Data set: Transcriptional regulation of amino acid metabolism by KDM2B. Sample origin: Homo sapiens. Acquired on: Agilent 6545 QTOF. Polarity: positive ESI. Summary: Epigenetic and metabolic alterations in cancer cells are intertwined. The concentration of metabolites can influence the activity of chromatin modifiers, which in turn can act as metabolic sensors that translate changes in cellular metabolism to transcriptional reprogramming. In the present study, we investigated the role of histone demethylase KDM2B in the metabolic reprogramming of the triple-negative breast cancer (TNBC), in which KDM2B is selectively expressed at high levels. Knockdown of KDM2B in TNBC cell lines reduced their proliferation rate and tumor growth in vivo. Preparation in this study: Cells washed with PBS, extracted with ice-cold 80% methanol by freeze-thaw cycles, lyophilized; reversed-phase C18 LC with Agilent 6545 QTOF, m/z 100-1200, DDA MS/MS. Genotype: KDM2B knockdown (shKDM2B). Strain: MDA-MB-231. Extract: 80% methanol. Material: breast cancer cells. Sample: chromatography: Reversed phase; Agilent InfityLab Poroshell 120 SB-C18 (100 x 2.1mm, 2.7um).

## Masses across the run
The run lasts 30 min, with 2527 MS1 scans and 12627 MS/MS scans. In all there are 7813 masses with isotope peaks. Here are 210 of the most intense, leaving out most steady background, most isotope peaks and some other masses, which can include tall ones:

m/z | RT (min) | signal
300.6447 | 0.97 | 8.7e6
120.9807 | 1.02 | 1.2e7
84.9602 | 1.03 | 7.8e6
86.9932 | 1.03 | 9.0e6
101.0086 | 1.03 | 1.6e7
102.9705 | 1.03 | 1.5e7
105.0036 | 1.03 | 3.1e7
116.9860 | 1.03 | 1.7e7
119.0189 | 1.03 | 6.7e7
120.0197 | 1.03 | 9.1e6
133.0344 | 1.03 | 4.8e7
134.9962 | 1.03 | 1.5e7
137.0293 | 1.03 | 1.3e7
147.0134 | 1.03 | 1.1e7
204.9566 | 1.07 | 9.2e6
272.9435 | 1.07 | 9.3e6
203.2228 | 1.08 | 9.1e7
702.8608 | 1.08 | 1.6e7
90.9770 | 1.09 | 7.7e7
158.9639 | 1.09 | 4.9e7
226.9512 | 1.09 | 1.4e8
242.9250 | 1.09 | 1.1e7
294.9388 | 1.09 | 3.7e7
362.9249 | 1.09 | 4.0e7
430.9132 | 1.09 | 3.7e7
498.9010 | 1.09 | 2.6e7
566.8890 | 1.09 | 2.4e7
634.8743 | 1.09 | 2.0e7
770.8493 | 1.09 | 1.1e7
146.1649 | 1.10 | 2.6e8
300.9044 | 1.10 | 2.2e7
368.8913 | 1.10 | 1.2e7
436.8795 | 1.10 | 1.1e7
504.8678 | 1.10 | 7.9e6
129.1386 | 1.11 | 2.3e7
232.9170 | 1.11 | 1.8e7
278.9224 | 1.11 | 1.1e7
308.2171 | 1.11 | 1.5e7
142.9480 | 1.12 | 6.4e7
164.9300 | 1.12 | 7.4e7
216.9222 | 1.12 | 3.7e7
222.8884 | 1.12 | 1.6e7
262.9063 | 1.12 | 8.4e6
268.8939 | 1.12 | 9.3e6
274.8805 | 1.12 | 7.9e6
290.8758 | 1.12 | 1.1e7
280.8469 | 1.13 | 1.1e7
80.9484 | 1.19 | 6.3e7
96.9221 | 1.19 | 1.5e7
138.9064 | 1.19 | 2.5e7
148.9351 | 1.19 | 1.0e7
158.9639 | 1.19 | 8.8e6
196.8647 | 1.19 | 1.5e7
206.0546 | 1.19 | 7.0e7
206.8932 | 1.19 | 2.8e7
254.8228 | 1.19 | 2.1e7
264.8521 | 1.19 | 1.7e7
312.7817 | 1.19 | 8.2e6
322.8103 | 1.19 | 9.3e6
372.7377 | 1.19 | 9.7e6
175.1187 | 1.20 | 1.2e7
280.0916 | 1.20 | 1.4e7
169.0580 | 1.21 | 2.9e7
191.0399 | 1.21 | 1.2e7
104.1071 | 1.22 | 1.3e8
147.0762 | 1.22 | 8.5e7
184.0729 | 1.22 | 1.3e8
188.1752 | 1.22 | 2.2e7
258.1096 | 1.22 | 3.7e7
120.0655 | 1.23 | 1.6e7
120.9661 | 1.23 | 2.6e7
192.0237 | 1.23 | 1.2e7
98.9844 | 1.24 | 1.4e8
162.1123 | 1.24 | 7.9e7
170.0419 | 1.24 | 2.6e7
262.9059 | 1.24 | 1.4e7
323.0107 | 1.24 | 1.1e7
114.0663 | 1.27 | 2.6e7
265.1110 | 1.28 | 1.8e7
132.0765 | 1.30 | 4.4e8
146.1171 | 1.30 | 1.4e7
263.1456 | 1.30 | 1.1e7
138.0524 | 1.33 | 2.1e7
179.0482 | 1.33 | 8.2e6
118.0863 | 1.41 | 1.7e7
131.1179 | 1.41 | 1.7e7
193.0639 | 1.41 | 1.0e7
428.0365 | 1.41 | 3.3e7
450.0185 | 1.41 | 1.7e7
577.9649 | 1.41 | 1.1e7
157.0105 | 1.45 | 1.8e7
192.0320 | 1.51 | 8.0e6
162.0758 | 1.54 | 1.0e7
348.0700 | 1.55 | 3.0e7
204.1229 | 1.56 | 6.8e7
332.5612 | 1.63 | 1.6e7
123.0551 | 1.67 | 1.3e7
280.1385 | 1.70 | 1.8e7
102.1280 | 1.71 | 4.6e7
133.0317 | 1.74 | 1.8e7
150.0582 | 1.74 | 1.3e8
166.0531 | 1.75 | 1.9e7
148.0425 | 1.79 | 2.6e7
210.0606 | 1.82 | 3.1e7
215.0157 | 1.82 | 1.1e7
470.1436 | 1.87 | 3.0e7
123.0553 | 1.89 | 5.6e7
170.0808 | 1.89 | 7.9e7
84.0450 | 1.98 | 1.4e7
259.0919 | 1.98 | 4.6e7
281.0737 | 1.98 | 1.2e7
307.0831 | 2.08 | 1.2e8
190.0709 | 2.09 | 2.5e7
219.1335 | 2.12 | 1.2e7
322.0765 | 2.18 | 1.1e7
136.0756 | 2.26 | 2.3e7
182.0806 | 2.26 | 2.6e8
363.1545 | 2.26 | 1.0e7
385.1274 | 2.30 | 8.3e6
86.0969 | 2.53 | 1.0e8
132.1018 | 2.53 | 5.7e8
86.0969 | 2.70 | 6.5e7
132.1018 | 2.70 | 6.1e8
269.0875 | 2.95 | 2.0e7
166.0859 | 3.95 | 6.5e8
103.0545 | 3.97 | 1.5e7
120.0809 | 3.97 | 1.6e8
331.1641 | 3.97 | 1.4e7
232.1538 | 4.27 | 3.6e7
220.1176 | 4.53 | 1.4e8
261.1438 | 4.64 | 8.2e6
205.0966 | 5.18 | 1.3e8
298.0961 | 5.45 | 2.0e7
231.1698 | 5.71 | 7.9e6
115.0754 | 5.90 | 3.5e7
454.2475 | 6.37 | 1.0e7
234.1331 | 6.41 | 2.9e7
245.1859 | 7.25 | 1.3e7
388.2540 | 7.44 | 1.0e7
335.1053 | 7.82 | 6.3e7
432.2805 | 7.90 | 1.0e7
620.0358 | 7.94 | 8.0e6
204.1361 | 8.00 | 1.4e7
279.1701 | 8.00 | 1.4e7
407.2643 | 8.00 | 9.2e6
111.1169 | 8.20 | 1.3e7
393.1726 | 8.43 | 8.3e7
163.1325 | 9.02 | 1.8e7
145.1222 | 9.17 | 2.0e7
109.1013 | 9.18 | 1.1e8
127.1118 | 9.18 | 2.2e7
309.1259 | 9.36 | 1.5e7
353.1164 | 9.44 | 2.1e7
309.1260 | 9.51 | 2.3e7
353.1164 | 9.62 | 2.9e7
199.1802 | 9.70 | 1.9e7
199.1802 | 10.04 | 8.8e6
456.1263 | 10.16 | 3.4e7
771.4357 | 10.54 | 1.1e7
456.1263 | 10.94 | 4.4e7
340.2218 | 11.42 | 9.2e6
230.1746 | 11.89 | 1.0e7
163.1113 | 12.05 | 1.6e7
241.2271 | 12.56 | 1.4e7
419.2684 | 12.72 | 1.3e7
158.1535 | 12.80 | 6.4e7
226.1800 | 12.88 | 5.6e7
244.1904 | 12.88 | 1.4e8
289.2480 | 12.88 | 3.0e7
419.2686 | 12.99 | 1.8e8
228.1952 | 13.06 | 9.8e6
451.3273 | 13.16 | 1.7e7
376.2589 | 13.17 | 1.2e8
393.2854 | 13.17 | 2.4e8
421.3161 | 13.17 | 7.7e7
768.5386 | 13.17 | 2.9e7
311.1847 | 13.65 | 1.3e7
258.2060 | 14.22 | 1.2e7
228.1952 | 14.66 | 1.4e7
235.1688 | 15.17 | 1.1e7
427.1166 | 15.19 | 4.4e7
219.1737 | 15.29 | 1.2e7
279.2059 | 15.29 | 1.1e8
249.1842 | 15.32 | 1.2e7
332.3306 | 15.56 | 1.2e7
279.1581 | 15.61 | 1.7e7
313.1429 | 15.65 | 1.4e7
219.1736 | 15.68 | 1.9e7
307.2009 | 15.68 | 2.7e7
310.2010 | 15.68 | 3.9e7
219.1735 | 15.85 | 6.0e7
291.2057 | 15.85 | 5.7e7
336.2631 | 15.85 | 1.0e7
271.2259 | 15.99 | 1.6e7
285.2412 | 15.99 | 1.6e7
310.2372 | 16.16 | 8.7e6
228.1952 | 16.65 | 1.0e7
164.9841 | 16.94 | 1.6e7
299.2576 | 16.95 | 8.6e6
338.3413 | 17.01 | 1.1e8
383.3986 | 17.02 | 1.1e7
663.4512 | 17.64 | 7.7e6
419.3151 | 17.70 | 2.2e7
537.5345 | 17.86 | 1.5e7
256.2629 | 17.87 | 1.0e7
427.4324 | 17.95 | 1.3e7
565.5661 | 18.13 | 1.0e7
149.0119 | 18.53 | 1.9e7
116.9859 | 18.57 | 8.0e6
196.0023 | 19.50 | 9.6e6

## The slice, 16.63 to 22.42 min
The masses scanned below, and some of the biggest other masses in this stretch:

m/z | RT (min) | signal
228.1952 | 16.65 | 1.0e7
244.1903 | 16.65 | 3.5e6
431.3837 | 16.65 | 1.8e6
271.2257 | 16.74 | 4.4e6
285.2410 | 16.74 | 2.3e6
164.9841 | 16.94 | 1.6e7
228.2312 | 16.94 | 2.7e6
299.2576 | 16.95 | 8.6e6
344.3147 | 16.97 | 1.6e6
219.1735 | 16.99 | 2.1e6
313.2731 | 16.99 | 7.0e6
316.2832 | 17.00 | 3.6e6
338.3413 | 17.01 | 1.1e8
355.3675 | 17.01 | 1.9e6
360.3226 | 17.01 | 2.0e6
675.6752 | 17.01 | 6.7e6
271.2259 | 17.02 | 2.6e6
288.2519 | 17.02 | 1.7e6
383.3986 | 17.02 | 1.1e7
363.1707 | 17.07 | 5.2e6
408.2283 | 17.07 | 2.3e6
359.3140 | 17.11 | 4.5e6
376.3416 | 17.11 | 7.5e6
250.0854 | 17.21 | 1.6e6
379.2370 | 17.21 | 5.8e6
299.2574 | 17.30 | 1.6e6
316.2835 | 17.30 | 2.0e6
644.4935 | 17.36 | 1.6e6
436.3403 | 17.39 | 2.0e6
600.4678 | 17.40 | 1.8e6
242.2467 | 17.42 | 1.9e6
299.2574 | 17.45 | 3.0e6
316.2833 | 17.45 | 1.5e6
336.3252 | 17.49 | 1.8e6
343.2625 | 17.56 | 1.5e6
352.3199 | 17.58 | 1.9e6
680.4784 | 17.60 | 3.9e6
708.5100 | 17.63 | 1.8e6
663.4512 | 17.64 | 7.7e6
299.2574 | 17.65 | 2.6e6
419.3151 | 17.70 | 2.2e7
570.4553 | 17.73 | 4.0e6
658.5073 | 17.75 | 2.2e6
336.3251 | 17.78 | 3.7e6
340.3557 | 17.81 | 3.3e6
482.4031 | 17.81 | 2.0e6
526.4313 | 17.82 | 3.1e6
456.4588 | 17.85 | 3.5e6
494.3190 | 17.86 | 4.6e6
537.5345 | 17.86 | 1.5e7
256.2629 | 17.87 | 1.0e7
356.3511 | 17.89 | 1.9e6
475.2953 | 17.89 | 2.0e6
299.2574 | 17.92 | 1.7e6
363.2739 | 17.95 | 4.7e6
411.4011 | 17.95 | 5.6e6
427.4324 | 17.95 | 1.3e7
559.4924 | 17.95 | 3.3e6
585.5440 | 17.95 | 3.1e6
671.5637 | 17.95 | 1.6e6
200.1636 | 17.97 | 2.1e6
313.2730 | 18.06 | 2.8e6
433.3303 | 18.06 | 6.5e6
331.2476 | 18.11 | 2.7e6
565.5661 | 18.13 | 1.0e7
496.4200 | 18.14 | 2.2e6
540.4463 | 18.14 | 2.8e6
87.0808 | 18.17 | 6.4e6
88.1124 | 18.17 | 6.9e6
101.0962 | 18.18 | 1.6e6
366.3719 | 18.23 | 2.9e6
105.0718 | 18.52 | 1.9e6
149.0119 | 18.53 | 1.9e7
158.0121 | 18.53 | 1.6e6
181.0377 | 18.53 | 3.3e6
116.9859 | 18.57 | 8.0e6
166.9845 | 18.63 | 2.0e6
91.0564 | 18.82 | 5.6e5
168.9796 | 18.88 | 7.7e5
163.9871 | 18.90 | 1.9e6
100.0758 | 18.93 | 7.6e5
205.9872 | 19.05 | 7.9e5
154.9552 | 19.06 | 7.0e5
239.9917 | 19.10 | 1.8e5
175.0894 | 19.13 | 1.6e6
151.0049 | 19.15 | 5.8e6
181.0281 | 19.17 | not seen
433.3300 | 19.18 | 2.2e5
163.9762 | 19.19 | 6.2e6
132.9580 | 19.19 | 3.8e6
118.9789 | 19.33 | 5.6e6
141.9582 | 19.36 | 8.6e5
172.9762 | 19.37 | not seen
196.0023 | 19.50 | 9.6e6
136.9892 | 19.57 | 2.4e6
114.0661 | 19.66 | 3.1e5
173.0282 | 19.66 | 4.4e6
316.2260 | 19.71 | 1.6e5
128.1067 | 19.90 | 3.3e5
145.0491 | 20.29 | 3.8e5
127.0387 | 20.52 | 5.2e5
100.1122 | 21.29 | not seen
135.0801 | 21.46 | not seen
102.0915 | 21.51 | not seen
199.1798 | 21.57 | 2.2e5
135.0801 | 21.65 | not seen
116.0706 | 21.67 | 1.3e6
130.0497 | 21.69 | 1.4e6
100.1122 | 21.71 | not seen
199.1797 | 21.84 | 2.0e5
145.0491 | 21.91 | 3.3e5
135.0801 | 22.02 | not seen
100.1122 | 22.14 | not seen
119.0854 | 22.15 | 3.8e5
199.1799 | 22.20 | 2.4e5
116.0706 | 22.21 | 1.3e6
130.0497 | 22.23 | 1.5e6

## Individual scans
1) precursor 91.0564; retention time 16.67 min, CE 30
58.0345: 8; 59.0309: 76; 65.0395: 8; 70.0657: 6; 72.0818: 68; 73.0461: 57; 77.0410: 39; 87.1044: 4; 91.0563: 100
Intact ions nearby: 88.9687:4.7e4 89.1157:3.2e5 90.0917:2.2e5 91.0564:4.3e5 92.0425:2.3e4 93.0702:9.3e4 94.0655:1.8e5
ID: Precursor loses H2O to 73.0461, CH4O to 59.0309. Low-mass fragments fit 65.0395 C5H5+.

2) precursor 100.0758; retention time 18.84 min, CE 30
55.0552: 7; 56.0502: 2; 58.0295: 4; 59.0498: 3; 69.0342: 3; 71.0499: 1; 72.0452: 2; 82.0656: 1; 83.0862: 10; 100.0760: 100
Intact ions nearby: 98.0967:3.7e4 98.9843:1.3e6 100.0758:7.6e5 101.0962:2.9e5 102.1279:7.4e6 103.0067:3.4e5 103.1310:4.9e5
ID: Best ion formula, uncertain: C5H10NO+.
Peak assignments: 100.0760: C5H10NO+ (precursor); 82.0656: C5H8N+ loss of H2O; 72.0452: C3H6NO+ loss of C2H4; 71.0499: C4H7O+ loss of CH3N; 69.0342: C4H5O+ loss of CH5N; 59.0498: C3H7O+ loss of C2H3N; 58.0295: C2H4NO+ loss of C3H6; 56.0502: C3H6N+ loss of C2H4O; 55.0552: C4H7+ loss of CH3NO

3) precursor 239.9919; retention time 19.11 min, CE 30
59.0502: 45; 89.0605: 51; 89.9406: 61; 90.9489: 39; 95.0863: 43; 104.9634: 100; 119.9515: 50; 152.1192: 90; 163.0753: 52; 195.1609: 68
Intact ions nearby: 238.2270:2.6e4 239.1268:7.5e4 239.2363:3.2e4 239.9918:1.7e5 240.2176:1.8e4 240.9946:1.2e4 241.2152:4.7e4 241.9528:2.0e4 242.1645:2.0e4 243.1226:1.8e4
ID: Likely iron adduct ion: FeC5H12O7+.

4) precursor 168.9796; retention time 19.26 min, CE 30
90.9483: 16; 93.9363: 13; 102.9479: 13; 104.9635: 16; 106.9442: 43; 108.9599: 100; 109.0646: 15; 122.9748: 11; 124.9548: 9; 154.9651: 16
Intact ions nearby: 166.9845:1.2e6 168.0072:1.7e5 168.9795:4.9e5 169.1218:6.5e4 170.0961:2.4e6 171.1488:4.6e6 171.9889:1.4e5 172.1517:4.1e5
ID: Likely inorganic or metal-containing ion.

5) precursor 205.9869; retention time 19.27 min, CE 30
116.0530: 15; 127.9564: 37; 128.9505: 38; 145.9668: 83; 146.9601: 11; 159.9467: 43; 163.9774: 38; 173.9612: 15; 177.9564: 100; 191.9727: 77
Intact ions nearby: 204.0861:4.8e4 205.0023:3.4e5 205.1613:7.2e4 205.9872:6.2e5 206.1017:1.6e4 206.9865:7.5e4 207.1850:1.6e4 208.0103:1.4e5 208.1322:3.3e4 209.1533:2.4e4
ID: Likely inorganic or metal-containing ion.

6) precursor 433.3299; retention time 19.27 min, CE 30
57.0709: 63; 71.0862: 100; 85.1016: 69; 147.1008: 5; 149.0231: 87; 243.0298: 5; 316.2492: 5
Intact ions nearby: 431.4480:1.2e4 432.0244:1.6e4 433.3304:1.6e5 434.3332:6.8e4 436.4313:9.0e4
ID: Likely formula C27H44O4 ([M+H]+, ion C27H45O4+). Likely class: Benzene and substituted derivatives.
Peak assignments: 149.0231: C8H5O3+; 85.1016: C6H13+; 71.0862: C5H11+; 57.0709: C4H9+
Ranked candidates for C27H44O4 [M+H]+: CC(C)CCCCCCCOC(=O)c1ccccc1C(=O)OCCCCCCC(C)C (0.14); 2-O-decyl 1-O-nonyl benzene-1,2-dicarboxylate, CCCCCCCCCCOC(=O)c1ccccc1C(=O)OCCCCCCCCC (0.09); other (0.77)

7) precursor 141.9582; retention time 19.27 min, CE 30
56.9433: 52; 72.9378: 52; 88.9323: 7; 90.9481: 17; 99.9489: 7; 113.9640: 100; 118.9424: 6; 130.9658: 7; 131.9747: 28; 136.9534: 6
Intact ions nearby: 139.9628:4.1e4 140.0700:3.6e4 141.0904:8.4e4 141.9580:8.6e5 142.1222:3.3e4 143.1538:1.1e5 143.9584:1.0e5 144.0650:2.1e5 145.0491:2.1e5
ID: Likely inorganic or metal-containing ion.

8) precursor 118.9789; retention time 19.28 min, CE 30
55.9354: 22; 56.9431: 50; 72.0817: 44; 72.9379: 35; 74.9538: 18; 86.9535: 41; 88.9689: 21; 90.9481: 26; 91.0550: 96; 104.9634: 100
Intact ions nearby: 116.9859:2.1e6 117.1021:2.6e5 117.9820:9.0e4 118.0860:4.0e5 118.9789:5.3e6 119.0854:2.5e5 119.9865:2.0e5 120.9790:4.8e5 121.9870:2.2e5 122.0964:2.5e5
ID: Likely inorganic or metal-containing ion.

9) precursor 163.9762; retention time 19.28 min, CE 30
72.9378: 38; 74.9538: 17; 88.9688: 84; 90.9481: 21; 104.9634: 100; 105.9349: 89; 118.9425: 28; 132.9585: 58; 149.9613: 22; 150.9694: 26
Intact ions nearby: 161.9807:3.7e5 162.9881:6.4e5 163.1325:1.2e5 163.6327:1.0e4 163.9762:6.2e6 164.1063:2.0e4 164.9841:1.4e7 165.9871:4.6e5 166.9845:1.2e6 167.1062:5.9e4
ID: Likely inorganic or metal-containing ion.

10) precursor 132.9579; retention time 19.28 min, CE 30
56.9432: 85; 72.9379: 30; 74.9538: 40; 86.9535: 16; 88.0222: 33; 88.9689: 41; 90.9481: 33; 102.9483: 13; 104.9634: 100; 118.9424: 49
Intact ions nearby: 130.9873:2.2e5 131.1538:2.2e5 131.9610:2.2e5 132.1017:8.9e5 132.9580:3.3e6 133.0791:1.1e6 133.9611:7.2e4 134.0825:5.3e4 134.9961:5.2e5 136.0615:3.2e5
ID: Likely inorganic or metal-containing ion.

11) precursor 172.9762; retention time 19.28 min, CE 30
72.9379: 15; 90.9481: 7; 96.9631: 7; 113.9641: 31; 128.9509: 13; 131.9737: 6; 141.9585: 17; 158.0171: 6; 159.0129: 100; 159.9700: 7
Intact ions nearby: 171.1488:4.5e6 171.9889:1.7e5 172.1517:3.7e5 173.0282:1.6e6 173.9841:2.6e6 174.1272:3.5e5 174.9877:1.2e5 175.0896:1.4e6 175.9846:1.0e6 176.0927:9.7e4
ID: Likely inorganic or metal-containing ion.

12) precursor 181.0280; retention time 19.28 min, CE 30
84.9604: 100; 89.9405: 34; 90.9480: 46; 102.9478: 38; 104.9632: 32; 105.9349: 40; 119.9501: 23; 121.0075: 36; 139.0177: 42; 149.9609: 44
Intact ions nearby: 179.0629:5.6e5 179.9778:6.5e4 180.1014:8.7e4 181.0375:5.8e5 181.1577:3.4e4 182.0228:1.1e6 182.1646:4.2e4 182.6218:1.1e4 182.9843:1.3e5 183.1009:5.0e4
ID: Likely inorganic or metal-containing ion.

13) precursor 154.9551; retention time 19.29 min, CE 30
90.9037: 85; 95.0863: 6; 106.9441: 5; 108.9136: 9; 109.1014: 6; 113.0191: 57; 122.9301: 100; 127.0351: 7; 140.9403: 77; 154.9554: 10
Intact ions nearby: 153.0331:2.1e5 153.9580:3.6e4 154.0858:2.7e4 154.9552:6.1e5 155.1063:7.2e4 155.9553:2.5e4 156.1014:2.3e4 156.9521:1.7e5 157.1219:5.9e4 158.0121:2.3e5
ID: Precursor loses CH4O to 122.9301.

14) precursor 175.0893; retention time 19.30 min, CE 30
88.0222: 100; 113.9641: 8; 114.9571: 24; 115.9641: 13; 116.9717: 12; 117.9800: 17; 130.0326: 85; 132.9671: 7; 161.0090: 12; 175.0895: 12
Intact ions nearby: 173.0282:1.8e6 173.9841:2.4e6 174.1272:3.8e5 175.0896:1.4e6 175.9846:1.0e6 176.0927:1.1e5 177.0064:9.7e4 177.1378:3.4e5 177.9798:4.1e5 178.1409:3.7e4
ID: Likely formula C7H14N2OS ([M+H]+, ion C7H15N2OS+).
Peak assignments: 175.0895: C7H15N2OS+ (precursor); 130.0326: C5H8NOS+ loss of C2H7N; 88.0222: C3H6NS+ loss of C4H9NO
Ranked candidates for C7H14N2OS [M+H]+: N,N-dimethylmorpholine-4-carbothioamide, CN(C)C(=S)N1CCOCC1 (0.35); other (0.65)

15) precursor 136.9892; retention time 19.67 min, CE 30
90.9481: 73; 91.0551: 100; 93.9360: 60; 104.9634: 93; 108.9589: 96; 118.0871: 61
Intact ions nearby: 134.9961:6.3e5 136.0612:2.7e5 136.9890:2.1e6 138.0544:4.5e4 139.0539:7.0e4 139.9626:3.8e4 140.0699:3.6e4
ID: Likely inorganic or metal-containing ion. This scan alone may not settle the call.

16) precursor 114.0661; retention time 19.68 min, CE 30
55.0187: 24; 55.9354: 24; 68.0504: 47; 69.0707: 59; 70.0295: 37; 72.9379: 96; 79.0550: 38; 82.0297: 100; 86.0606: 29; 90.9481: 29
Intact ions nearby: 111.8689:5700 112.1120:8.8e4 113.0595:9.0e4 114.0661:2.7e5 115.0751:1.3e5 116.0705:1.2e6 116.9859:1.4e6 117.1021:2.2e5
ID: Best ion formula, uncertain: C4H8N3O+. This spectrum alone may not be enough to confirm it.

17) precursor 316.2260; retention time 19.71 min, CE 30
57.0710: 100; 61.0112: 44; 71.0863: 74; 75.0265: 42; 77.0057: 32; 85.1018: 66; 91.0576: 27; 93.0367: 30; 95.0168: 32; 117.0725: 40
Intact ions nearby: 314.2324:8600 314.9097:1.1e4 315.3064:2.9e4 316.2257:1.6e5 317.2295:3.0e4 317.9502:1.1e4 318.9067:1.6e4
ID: Best ion formula, uncertain: C20H30NO2+. This scan alone may not settle the call. Much of the strong signal is not assigned to this ion.

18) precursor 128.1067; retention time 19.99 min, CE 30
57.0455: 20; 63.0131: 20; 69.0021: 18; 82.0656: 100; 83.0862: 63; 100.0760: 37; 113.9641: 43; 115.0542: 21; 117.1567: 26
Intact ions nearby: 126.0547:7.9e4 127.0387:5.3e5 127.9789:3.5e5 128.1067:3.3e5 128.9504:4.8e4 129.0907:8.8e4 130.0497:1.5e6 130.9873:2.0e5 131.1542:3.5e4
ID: Likely formula C7H13NO ([M+H]+, ion C7H14NO+).
Peak assignments: 100.0760: C5H10NO+ loss of C2H4; 83.0862: C6H11+ loss of CH3NO; 82.0656: C5H8N+ loss of C2H6O

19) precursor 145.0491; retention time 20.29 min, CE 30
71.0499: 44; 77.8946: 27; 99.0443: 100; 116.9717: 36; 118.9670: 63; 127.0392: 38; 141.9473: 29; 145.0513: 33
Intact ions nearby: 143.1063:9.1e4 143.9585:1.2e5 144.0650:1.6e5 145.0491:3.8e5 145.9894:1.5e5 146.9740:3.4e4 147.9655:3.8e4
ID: Ion formula C6H9O4+; adduct and structure open.
Peak assignments: 145.0513: C6H9O4+ (precursor); 127.0392: C6H7O3+ loss of H2O; 99.0443: C5H7O2+ loss of CH2O2; 71.0499: C4H7O+ loss of C2H2O3

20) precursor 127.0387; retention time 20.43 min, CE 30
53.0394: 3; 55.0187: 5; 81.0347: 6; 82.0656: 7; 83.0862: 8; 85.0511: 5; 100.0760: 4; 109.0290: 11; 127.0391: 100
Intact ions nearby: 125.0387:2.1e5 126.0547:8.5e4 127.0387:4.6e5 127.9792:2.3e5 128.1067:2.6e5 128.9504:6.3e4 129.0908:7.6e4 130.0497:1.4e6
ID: Ion formula C6H7O3+; adduct and structure open.
Peak assignments: 127.0391: C6H7O3+ (precursor); 109.0290: C6H5O2+ loss of H2O; 81.0347: C5H5O+ loss of CH2O2; 55.0187: C3H3O+ loss of C3H4O2; 53.0394: C4H5+ loss of C2H2O3

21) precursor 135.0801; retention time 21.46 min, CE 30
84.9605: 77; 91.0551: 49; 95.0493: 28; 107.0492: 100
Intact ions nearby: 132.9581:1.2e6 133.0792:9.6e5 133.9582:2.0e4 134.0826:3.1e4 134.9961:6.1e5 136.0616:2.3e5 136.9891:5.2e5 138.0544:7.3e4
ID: Ion formula C9H11O+; adduct and structure open.
Peak assignments: 107.0492: C7H7O+ loss of C2H4; 95.0493: C6H7O+ loss of C3H4; 91.0551: C7H7+ loss of C2H4O

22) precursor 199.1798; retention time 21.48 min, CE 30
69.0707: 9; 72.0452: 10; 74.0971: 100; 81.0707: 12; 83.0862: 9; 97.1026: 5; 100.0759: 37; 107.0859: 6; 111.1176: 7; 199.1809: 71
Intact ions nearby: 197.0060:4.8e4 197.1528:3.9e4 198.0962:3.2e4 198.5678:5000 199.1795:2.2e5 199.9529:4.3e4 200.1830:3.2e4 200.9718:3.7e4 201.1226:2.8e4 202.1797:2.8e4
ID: Likely formula C11H22N2O ([M+H]+, ion C11H23N2O+). Likely class: Organic carbonic acids and derivatives.
Peak assignments: 199.1809: C11H23N2O+ (precursor); 111.1176: C8H15+ loss of C3H8N2O; 107.0859: C8H11+; 100.0759: C5H10NO+ loss of C6H13N; 83.0862: C6H11+; 81.0707: C6H9+; 74.0971: C4H12N+; 72.0452: C3H6NO+; 69.0707: C5H9+
Ranked candidates for C11H22N2O [M+H]+: 3-cyclohexyl-1,1-diethylurea, CCN(CC)C(=O)NC1CCCCC1 (0.27); other (0.73)

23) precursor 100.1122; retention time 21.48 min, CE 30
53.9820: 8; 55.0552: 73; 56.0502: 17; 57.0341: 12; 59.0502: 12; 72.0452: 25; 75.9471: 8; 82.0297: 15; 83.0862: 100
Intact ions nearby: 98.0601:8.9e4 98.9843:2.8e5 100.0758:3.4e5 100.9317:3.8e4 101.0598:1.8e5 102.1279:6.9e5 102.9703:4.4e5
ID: Likely formula C6H13N ([M+H]+, ion C6H14N+).
Peak assignments: 83.0862: C6H11+ loss of NH3; 56.0502: C3H6N+ loss of C3H8; 55.0552: C4H7+ loss of C2H7N
Ranked candidates for C6H13N [M+H]+: Cyclohexylamine, NC1CCCCC1 (0.42); other (0.58)

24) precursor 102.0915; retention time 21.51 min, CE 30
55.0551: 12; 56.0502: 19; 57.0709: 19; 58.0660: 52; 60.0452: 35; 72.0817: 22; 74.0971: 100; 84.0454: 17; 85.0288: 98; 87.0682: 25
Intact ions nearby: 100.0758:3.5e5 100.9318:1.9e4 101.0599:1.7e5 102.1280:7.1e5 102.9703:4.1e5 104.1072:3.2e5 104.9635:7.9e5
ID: Ion formula C5H12NO+; adduct and structure open.
Peak assignments: 74.0971: C4H12N+ loss of CO; 72.0817: C4H10N+ loss of CH2O; 60.0452: C2H6NO+ loss of C3H6; 58.0660: C3H8N+ loss of C2H4O; 57.0709: C4H9+ loss of CH3NO; 56.0502: C3H6N+ loss of C2H6O; 55.0551: C4H7+ loss of CH5NO

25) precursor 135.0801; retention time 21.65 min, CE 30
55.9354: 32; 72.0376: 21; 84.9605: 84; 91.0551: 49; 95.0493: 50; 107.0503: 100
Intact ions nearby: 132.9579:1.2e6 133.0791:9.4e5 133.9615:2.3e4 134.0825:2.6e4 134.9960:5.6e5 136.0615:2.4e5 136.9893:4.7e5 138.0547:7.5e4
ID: Ion formula C9H11O+; adduct and structure open.
Peak assignments: 107.0503: C7H7O+ loss of C2H4; 95.0493: C6H7O+ loss of C3H4; 91.0551: C7H7+ loss of C2H4O

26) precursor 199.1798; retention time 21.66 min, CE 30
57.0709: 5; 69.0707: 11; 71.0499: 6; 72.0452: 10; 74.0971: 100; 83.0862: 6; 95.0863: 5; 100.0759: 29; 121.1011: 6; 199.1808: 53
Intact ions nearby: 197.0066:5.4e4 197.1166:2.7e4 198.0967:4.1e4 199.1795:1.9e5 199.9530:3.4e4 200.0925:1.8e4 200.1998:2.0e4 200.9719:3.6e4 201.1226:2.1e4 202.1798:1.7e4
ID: Likely formula C11H22N2O ([M+H]+, ion C11H23N2O+). Likely class: Organic carbonic acids and derivatives.
Peak assignments: 199.1808: C11H23N2O+ (precursor); 121.1011: C9H13+; 100.0759: C5H10NO+ loss of C6H13N; 95.0863: C7H11+; 83.0862: C6H11+; 74.0971: C4H12N+; 72.0452: C3H6NO+; 71.0499: C4H7O+; 69.0707: C5H9+; 57.0709: C4H9+
Ranked candidates for C11H22N2O [M+H]+: 3-cyclohexyl-1,1-diethylurea, CCN(CC)C(=O)NC1CCCCC1 (0.20); other (0.80)

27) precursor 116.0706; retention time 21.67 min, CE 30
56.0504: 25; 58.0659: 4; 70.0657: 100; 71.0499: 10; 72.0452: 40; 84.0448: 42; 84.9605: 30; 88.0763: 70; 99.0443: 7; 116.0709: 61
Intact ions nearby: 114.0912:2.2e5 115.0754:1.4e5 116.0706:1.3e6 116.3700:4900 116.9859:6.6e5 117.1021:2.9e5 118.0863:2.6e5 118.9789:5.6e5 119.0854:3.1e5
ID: Likely formula C5H9NO2 ([M+H]+, ion C5H10NO2+).
Peak assignments: 116.0709: C5H10NO2+ (precursor); 99.0443: C5H7O2+ loss of NH3; 88.0763: C4H10NO+ loss of CO; 84.0448: C4H6NO+ loss of CH4O; 72.0452: C3H6NO+ loss of C2H4O; 71.0499: C4H7O+ loss of CH3NO; 70.0657: C4H8N+ loss of CH2O2; 58.0659: C3H8N+ loss of C2H2O2; 56.0504: C3H6N+ loss of C2H4O2

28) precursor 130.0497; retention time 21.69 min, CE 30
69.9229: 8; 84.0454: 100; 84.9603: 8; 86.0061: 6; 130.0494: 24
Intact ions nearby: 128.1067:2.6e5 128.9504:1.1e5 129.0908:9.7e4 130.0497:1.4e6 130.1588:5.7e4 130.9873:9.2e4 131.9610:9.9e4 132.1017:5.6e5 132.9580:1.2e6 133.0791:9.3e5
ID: Ion formula C5H8NO3+; adduct and structure open.
Peak assignments: 130.0494: C5H8NO3+ (precursor); 84.0454: C4H6NO+ loss of CH2O2

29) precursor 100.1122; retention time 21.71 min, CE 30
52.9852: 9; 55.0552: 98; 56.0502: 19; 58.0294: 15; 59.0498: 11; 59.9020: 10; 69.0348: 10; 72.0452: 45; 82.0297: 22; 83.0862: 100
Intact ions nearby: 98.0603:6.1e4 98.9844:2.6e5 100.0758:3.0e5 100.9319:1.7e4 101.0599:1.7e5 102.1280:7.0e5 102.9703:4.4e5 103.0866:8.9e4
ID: Likely formula C6H13N ([M+H]+, ion C6H14N+).
Peak assignments: 83.0862: C6H11+ loss of NH3; 56.0502: C3H6N+ loss of C3H8; 55.0552: C4H7+ loss of C2H7N
Ranked candidates for C6H13N [M+H]+: Cyclohexylamine, NC1CCCCC1 (0.43); other (0.57)

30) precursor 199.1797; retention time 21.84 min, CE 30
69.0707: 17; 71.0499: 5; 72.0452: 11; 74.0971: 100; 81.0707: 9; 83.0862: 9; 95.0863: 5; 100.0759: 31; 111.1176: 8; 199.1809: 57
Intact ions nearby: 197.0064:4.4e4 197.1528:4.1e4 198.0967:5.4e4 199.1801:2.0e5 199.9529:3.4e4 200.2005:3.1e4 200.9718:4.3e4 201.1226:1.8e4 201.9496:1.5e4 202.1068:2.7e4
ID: Likely formula C11H22N2O ([M+H]+, ion C11H23N2O+).
Peak assignments: 199.1809: C11H23N2O+ (precursor); 111.1176: C8H15+ loss of C3H8N2O; 100.0759: C5H10NO+ loss of C6H13N; 95.0863: C7H11+; 83.0862: C6H11+; 81.0707: C6H9+; 74.0971: C4H12N+; 72.0452: C3H6NO+; 71.0499: C4H7O+; 69.0707: C5H9+
Ranked candidates for C11H22N2O [M+H]+: 3-cyclohexyl-1,1-diethylurea, CCN(CC)C(=O)NC1CCCCC1 (0.27); other (0.73)

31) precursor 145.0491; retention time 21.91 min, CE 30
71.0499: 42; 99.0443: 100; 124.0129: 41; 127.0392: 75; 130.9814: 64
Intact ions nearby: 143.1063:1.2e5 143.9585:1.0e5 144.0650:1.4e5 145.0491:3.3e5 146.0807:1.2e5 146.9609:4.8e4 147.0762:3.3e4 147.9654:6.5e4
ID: Ion formula C6H9O4+; adduct and structure open.
Peak assignments: 127.0392: C6H7O3+ loss of H2O; 99.0443: C5H7O2+ loss of CH2O2; 71.0499: C4H7O+ loss of C2H2O3

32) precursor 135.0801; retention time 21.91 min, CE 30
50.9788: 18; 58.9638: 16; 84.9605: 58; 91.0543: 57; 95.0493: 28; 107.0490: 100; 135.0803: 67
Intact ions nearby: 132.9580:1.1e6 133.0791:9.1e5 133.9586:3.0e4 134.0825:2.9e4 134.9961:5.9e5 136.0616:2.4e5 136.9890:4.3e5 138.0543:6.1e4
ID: Ion formula C9H11O+; adduct and structure open.
Peak assignments: 135.0803: C9H11O+ (precursor); 107.0490: C7H7O+ loss of C2H4; 95.0493: C6H7O+ loss of C3H4; 91.0543: C7H7+ loss of C2H4O

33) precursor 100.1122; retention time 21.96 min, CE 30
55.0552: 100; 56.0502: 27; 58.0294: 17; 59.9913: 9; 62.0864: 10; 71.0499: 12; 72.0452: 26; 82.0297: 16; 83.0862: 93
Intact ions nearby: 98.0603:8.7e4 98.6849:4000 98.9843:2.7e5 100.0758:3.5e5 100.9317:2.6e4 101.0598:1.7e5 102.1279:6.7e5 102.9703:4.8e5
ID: Likely formula C6H13N ([M+H]+, ion C6H14N+).
Peak assignments: 83.0862: C6H11+ loss of NH3; 56.0502: C3H6N+ loss of C3H8; 55.0552: C4H7+ loss of C2H7N
Ranked candidates for C6H13N [M+H]+: Cyclohexylamine, NC1CCCCC1 (0.43); other (0.57)

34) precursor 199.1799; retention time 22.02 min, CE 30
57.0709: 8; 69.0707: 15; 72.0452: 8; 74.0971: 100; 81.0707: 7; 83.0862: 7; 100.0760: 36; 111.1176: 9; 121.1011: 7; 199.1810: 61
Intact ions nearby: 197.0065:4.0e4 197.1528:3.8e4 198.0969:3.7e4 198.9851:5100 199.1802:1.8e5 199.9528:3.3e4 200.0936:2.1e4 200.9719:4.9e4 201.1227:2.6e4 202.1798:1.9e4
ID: Likely formula C11H22N2O ([M+H]+, ion C11H23N2O+).
Peak assignments: 199.1810: C11H23N2O+ (precursor); 121.1011: C9H13+; 111.1176: C8H15+ loss of C3H8N2O; 100.0760: C5H10NO+ loss of C6H13N; 83.0862: C6H11+; 81.0707: C6H9+; 74.0971: C4H12N+; 72.0452: C3H6NO+; 69.0707: C5H9+; 57.0709: C4H9+
Ranked candidates for C11H22N2O [M+H]+: 3-cyclohexyl-1,1-diethylurea, CCN(CC)C(=O)NC1CCCCC1 (0.26); other (0.74)

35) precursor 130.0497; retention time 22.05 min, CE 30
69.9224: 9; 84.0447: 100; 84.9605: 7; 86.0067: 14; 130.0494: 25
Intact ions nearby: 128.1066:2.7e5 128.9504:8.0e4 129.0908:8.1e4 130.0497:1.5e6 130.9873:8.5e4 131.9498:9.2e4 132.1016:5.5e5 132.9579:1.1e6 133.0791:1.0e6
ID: Ion formula C5H8NO3+; adduct and structure open. Likely class: Carboxylic acids and derivatives.
Peak assignments: 130.0494: C5H8NO3+ (precursor); 84.0447: C4H6NO+ loss of CH2O2

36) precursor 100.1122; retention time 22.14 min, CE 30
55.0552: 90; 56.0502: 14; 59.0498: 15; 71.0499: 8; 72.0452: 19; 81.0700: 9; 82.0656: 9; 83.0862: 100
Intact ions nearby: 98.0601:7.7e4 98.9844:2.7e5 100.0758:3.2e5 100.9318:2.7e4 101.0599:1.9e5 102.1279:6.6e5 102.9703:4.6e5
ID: Likely formula C6H13N ([M+H]+, ion C6H14N+).
Peak assignments: 83.0862: C6H11+ loss of NH3; 56.0502: C3H6N+ loss of C3H8; 55.0552: C4H7+ loss of C2H7N
Ranked candidates for C6H13N [M+H]+: Cyclohexylamine, NC1CCCCC1 (0.42); other (0.58)

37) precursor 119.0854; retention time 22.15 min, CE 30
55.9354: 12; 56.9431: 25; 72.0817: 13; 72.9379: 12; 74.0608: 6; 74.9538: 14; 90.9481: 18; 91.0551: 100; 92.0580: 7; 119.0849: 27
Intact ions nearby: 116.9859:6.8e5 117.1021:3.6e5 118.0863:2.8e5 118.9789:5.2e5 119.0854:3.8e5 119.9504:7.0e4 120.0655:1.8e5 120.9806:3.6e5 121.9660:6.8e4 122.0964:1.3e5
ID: Ion formula C9H11+; adduct and structure open. May be an in-source fragment.
Peak assignments: 119.0849: C9H11+ (precursor); 91.0551: C7H7+ loss of C2H4

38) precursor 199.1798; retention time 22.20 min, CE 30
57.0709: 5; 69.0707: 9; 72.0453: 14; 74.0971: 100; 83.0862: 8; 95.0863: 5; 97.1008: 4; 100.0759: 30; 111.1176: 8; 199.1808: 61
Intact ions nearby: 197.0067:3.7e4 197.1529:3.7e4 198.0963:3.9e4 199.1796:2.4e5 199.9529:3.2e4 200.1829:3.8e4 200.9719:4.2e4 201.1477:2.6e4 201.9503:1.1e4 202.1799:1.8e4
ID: Likely formula C11H22N2O ([M+H]+, ion C11H23N2O+).
Peak assignments: 199.1808: C11H23N2O+ (precursor); 111.1176: C8H15+ loss of C3H8N2O; 100.0759: C5H10NO+ loss of C6H13N; 97.1008: C7H13+; 95.0863: C7H11+; 83.0862: C6H11+; 74.0971: C4H12N+; 72.0453: C3H6NO+; 69.0707: C5H9+; 57.0709: C4H9+
Ranked candidates for C11H22N2O [M+H]+: 3-cyclohexyl-1,1-diethylurea, CCN(CC)C(=O)NC1CCCCC1 (0.27); other (0.73)

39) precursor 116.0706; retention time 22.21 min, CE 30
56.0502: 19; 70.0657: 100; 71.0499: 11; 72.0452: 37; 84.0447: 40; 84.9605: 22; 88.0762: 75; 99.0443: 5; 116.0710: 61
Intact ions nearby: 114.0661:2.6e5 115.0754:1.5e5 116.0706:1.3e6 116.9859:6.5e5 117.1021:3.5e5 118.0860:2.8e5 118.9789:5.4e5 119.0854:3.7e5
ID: Likely formula C5H9NO2 ([M+H]+, ion C5H10NO2+).
Peak assignments: 116.0710: C5H10NO2+ (precursor); 99.0443: C5H7O2+ loss of NH3; 88.0762: C4H10NO+ loss of CO; 84.0447: C4H6NO+ loss of CH4O; 72.0452: C3H6NO+ loss of C2H4O; 71.0499: C4H7O+ loss of CH3NO; 70.0657: C4H8N+ loss of CH2O2; 56.0502: C3H6N+ loss of C2H4O2

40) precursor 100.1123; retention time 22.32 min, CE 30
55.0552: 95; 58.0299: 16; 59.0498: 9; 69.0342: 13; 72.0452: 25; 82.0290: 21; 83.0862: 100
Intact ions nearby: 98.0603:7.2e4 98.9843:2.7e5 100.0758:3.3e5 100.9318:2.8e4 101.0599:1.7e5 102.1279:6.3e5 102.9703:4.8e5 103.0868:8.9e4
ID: Ion formula C6H14N+; adduct and structure open.
Peak assignments: 83.0862: C6H11+ loss of NH3; 55.0552: C4H7+ loss of C2H7N

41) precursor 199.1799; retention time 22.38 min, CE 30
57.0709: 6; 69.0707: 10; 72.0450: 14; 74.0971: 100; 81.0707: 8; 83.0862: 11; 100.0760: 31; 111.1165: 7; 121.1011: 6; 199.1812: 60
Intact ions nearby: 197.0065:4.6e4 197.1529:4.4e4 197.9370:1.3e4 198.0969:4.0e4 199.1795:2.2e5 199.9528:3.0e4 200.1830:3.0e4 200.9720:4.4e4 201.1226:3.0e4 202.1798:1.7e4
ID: Likely formula C11H22N2O ([M+H]+, ion C11H23N2O+). Likely class: Organic carbonic acids and derivatives.
Peak assignments: 199.1812: C11H23N2O+ (precursor); 121.1011: C9H13+; 111.1165: C8H15+ loss of C3H8N2O; 100.0760: C5H10NO+ loss of C6H13N; 83.0862: C6H11+; 81.0707: C6H9+; 74.0971: C4H12N+; 72.0450: C3H6NO+; 69.0707: C5H9+; 57.0709: C4H9+
Ranked candidates for C11H22N2O [M+H]+: 3-cyclohexyl-1,1-diethylurea, CCN(CC)C(=O)NC1CCCCC1 (0.20); other (0.80)

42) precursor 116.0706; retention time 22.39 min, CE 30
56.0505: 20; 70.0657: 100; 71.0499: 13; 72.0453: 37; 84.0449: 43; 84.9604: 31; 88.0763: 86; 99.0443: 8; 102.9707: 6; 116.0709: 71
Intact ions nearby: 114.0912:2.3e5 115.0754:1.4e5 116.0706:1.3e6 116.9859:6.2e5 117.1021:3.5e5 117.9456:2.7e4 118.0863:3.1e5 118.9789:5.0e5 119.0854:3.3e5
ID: Likely formula C5H9NO2 ([M+H]+, ion C5H10NO2+).
Peak assignments: 116.0709: C5H10NO2+ (precursor); 99.0443: C5H7O2+ loss of NH3; 88.0763: C4H10NO+ loss of CO; 84.0449: C4H6NO+ loss of CH4O; 72.0453: C3H6NO+ loss of C2H4O; 71.0499: C4H7O+ loss of CH3NO; 70.0657: C4H8N+ loss of CH2O2; 56.0505: C3H6N+ loss of C2H4O2

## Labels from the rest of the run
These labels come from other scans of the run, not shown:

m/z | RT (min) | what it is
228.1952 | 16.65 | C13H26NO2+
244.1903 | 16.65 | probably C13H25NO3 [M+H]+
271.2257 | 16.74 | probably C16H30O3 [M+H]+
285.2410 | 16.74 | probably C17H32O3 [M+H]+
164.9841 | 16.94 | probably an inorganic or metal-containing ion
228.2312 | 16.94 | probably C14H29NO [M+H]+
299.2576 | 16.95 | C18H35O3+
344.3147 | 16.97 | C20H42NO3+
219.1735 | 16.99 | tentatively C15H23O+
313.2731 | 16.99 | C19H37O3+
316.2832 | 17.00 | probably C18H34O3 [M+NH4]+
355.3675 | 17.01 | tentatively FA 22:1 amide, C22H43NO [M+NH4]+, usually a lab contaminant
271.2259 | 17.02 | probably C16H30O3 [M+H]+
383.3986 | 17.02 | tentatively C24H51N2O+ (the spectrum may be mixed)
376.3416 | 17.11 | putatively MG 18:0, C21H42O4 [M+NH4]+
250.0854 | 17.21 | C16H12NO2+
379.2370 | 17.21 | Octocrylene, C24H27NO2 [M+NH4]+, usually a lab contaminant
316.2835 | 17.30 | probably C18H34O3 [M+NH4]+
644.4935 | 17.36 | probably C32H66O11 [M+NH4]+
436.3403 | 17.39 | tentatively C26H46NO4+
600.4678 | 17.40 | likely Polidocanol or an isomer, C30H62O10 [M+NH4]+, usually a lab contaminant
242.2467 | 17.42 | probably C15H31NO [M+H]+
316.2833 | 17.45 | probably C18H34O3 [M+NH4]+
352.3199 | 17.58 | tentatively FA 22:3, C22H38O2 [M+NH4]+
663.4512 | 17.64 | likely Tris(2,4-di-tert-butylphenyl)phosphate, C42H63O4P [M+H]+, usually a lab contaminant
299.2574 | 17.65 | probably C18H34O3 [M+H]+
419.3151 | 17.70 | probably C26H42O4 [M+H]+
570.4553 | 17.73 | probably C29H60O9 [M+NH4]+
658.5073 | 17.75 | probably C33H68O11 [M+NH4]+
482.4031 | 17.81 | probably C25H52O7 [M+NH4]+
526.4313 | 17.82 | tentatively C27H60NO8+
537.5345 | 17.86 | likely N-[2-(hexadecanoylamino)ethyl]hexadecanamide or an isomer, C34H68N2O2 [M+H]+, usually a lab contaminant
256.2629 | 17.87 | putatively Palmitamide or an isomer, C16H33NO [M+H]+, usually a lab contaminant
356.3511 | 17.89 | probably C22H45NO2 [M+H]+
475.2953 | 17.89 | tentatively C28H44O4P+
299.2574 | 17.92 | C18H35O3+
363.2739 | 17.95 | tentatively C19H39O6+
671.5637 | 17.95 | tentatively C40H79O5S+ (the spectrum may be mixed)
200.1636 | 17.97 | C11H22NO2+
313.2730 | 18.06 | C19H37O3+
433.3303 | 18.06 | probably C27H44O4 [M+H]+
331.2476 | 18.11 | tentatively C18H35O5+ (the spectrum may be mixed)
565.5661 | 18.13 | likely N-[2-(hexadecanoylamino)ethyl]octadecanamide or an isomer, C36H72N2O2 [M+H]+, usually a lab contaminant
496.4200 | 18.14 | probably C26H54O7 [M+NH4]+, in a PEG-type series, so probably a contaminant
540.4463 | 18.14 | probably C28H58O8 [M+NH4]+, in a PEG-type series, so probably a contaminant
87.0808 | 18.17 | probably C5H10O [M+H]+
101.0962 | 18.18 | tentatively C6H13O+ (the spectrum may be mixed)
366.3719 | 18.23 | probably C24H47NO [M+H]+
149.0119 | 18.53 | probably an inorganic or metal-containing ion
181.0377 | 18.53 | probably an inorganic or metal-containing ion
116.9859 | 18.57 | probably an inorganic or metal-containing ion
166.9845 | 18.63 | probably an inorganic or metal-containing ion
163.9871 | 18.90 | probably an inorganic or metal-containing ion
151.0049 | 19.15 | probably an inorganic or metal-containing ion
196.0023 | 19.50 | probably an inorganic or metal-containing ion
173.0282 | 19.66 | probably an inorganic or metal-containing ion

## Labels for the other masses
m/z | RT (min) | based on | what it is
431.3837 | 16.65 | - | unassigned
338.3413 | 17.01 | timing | probably [M+H]+ of the molecule that gives 355.3675 (tentatively FA 22:1 amide), usually a lab contaminant
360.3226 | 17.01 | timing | probably [M+Na]+ of the molecule that gives 355.3675 (tentatively FA 22:1 amide), usually a lab contaminant
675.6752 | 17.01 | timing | probably [2M+H]+ of the molecule that gives 355.3675 (tentatively FA 22:1 amide), usually a lab contaminant
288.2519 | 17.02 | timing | probably [M+NH4]+ of the molecule that gives 271.2259 (C16H30O3)
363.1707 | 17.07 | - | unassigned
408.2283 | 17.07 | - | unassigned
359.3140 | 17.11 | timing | probably [M+H]+ of the molecule that gives 376.3416 (putatively MG 18:0)
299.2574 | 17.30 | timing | probably [M+H]+ of the molecule that gives 316.2835 (C18H34O3)
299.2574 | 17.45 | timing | probably [M+H]+ of the molecule that gives 316.2833 (C18H34O3)
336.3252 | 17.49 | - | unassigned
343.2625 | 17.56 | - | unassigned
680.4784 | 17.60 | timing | probably [M+NH4]+ of the molecule that gives 663.4512 (likely Tris(2,4-di-tert-butylphenyl)phosphate), usually a lab contaminant
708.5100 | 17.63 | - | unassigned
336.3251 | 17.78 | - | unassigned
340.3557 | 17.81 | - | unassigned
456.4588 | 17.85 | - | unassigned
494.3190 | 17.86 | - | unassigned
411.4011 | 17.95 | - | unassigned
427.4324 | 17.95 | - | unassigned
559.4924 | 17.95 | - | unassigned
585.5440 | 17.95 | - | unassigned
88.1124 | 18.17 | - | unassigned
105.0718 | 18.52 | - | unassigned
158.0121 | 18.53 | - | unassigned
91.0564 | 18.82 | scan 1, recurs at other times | unassigned (perhaps background, or a peak's tail)
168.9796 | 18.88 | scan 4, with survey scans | probably an isotope peak of 166.9845
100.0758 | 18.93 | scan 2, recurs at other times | tentatively C5H10NO+ (perhaps background, or a peak's tail)
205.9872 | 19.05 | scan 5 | probably an inorganic or metal-containing ion
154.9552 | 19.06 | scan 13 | unassigned
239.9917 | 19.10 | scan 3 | probably an iron adduct ion
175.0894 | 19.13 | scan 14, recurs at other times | probably C7H14N2OS [M+H]+ (perhaps background, or a peak's tail)
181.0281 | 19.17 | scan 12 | probably an inorganic or metal-containing ion (not in the survey scan, so doubtful)
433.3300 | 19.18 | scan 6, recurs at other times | probably C27H44O4 [M+H]+ (perhaps background, or a peak's tail)
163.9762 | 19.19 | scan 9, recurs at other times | probably an inorganic or metal-containing ion (perhaps background, or a peak's tail)
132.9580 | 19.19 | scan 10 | probably an inorganic or metal-containing ion
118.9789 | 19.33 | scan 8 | probably an inorganic or metal-containing ion
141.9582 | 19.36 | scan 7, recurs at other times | probably an inorganic or metal-containing ion (perhaps background, or a peak's tail)
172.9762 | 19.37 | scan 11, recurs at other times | probably an inorganic or metal-containing ion (not in the survey scan, so doubtful) (perhaps background, or a peak's tail)
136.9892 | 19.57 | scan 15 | probably an inorganic or metal-containing ion
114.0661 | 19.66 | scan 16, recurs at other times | tentatively C4H8N3O+ (perhaps background, or a peak's tail)
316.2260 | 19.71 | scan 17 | tentatively C20H30NO2+ (the spectrum may be mixed)
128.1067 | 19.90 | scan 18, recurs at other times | probably C7H13NO [M+H]+ (perhaps background, or a peak's tail)
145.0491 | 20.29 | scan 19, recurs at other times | C6H9O4+ (perhaps background, or a peak's tail)
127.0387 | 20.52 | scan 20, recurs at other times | C6H7O3+ (perhaps background, or a peak's tail)
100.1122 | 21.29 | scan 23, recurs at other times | probably C6H13N [M+H]+ (not in the survey scan, so doubtful) (perhaps background, or a peak's tail)
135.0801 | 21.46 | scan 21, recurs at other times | C9H11O+ (not in the survey scan, so doubtful) (perhaps background, or a peak's tail)
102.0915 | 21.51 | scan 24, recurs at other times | C5H12NO+ (not in the survey scan, so doubtful) (perhaps background, or a peak's tail)
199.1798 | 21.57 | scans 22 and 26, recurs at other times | probably C11H22N2O [M+H]+ (perhaps background, or a peak's tail)
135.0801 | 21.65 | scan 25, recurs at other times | C9H11O+ (not in the survey scan, so doubtful) (perhaps background, or a peak's tail)
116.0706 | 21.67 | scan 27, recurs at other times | probably C5H9NO2 [M+H]+ (perhaps background, or a peak's tail)
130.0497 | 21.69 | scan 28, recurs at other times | C5H8NO3+ (perhaps background, or a peak's tail)
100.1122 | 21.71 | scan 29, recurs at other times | probably C6H13N [M+H]+ (not in the survey scan, so doubtful) (perhaps background, or a peak's tail)
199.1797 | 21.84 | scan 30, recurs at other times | probably C11H22N2O [M+H]+ (perhaps background, or a peak's tail)
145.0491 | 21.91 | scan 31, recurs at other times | C6H9O4+ (perhaps background, or a peak's tail)
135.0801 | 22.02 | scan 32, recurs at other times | C9H11O+ (not in the survey scan, so doubtful) (perhaps background, or a peak's tail)
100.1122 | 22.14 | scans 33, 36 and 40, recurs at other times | probably C6H13N [M+H]+ (not in the survey scan, so doubtful) (perhaps background, or a peak's tail)
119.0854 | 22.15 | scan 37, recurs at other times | probably C9H11+ (perhaps background, or a peak's tail)
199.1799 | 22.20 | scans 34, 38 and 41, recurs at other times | probably C11H22N2O [M+H]+ (perhaps background, or a peak's tail)
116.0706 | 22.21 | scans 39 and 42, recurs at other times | probably C5H9NO2 [M+H]+ (perhaps background, or a peak's tail)
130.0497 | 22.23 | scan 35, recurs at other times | C5H8NO3+ (perhaps background, or a peak's tail)

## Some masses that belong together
- At 17.01 min, 4 masses probably come from one molecule, tentatively FA 22:1 amide (C22H43NO), usually a lab contaminant: 355.3675 [M+NH4]+, 338.3413 [M+H]+, 360.3226 [M+Na]+ and 675.6752 [2M+H]+.
- At 17.02 min, 2 masses probably come from one molecule, C16H30O3: 271.2259 [M+H]+ and 288.2519 [M+NH4]+.
- At 17.11 min, 2 masses probably come from one molecule, putatively MG 18:0 (C21H42O4): 376.3416 [M+NH4]+ and 359.3140 [M+H]+.
- At 17.30 min, 2 masses probably come from one molecule, C18H34O3: 316.2835 [M+NH4]+ and 299.2574 [M+H]+.
- At 17.45 min, 2 masses probably come from one molecule, C18H34O3: 316.2833 [M+NH4]+ and 299.2574 [M+H]+.
- At 17.64 min, 2 masses probably come from one molecule, likely Tris(2,4-di-tert-butylphenyl)phosphate (C42H63O4P), usually a lab contaminant: 663.4512 [M+H]+ and 680.4784 [M+NH4]+.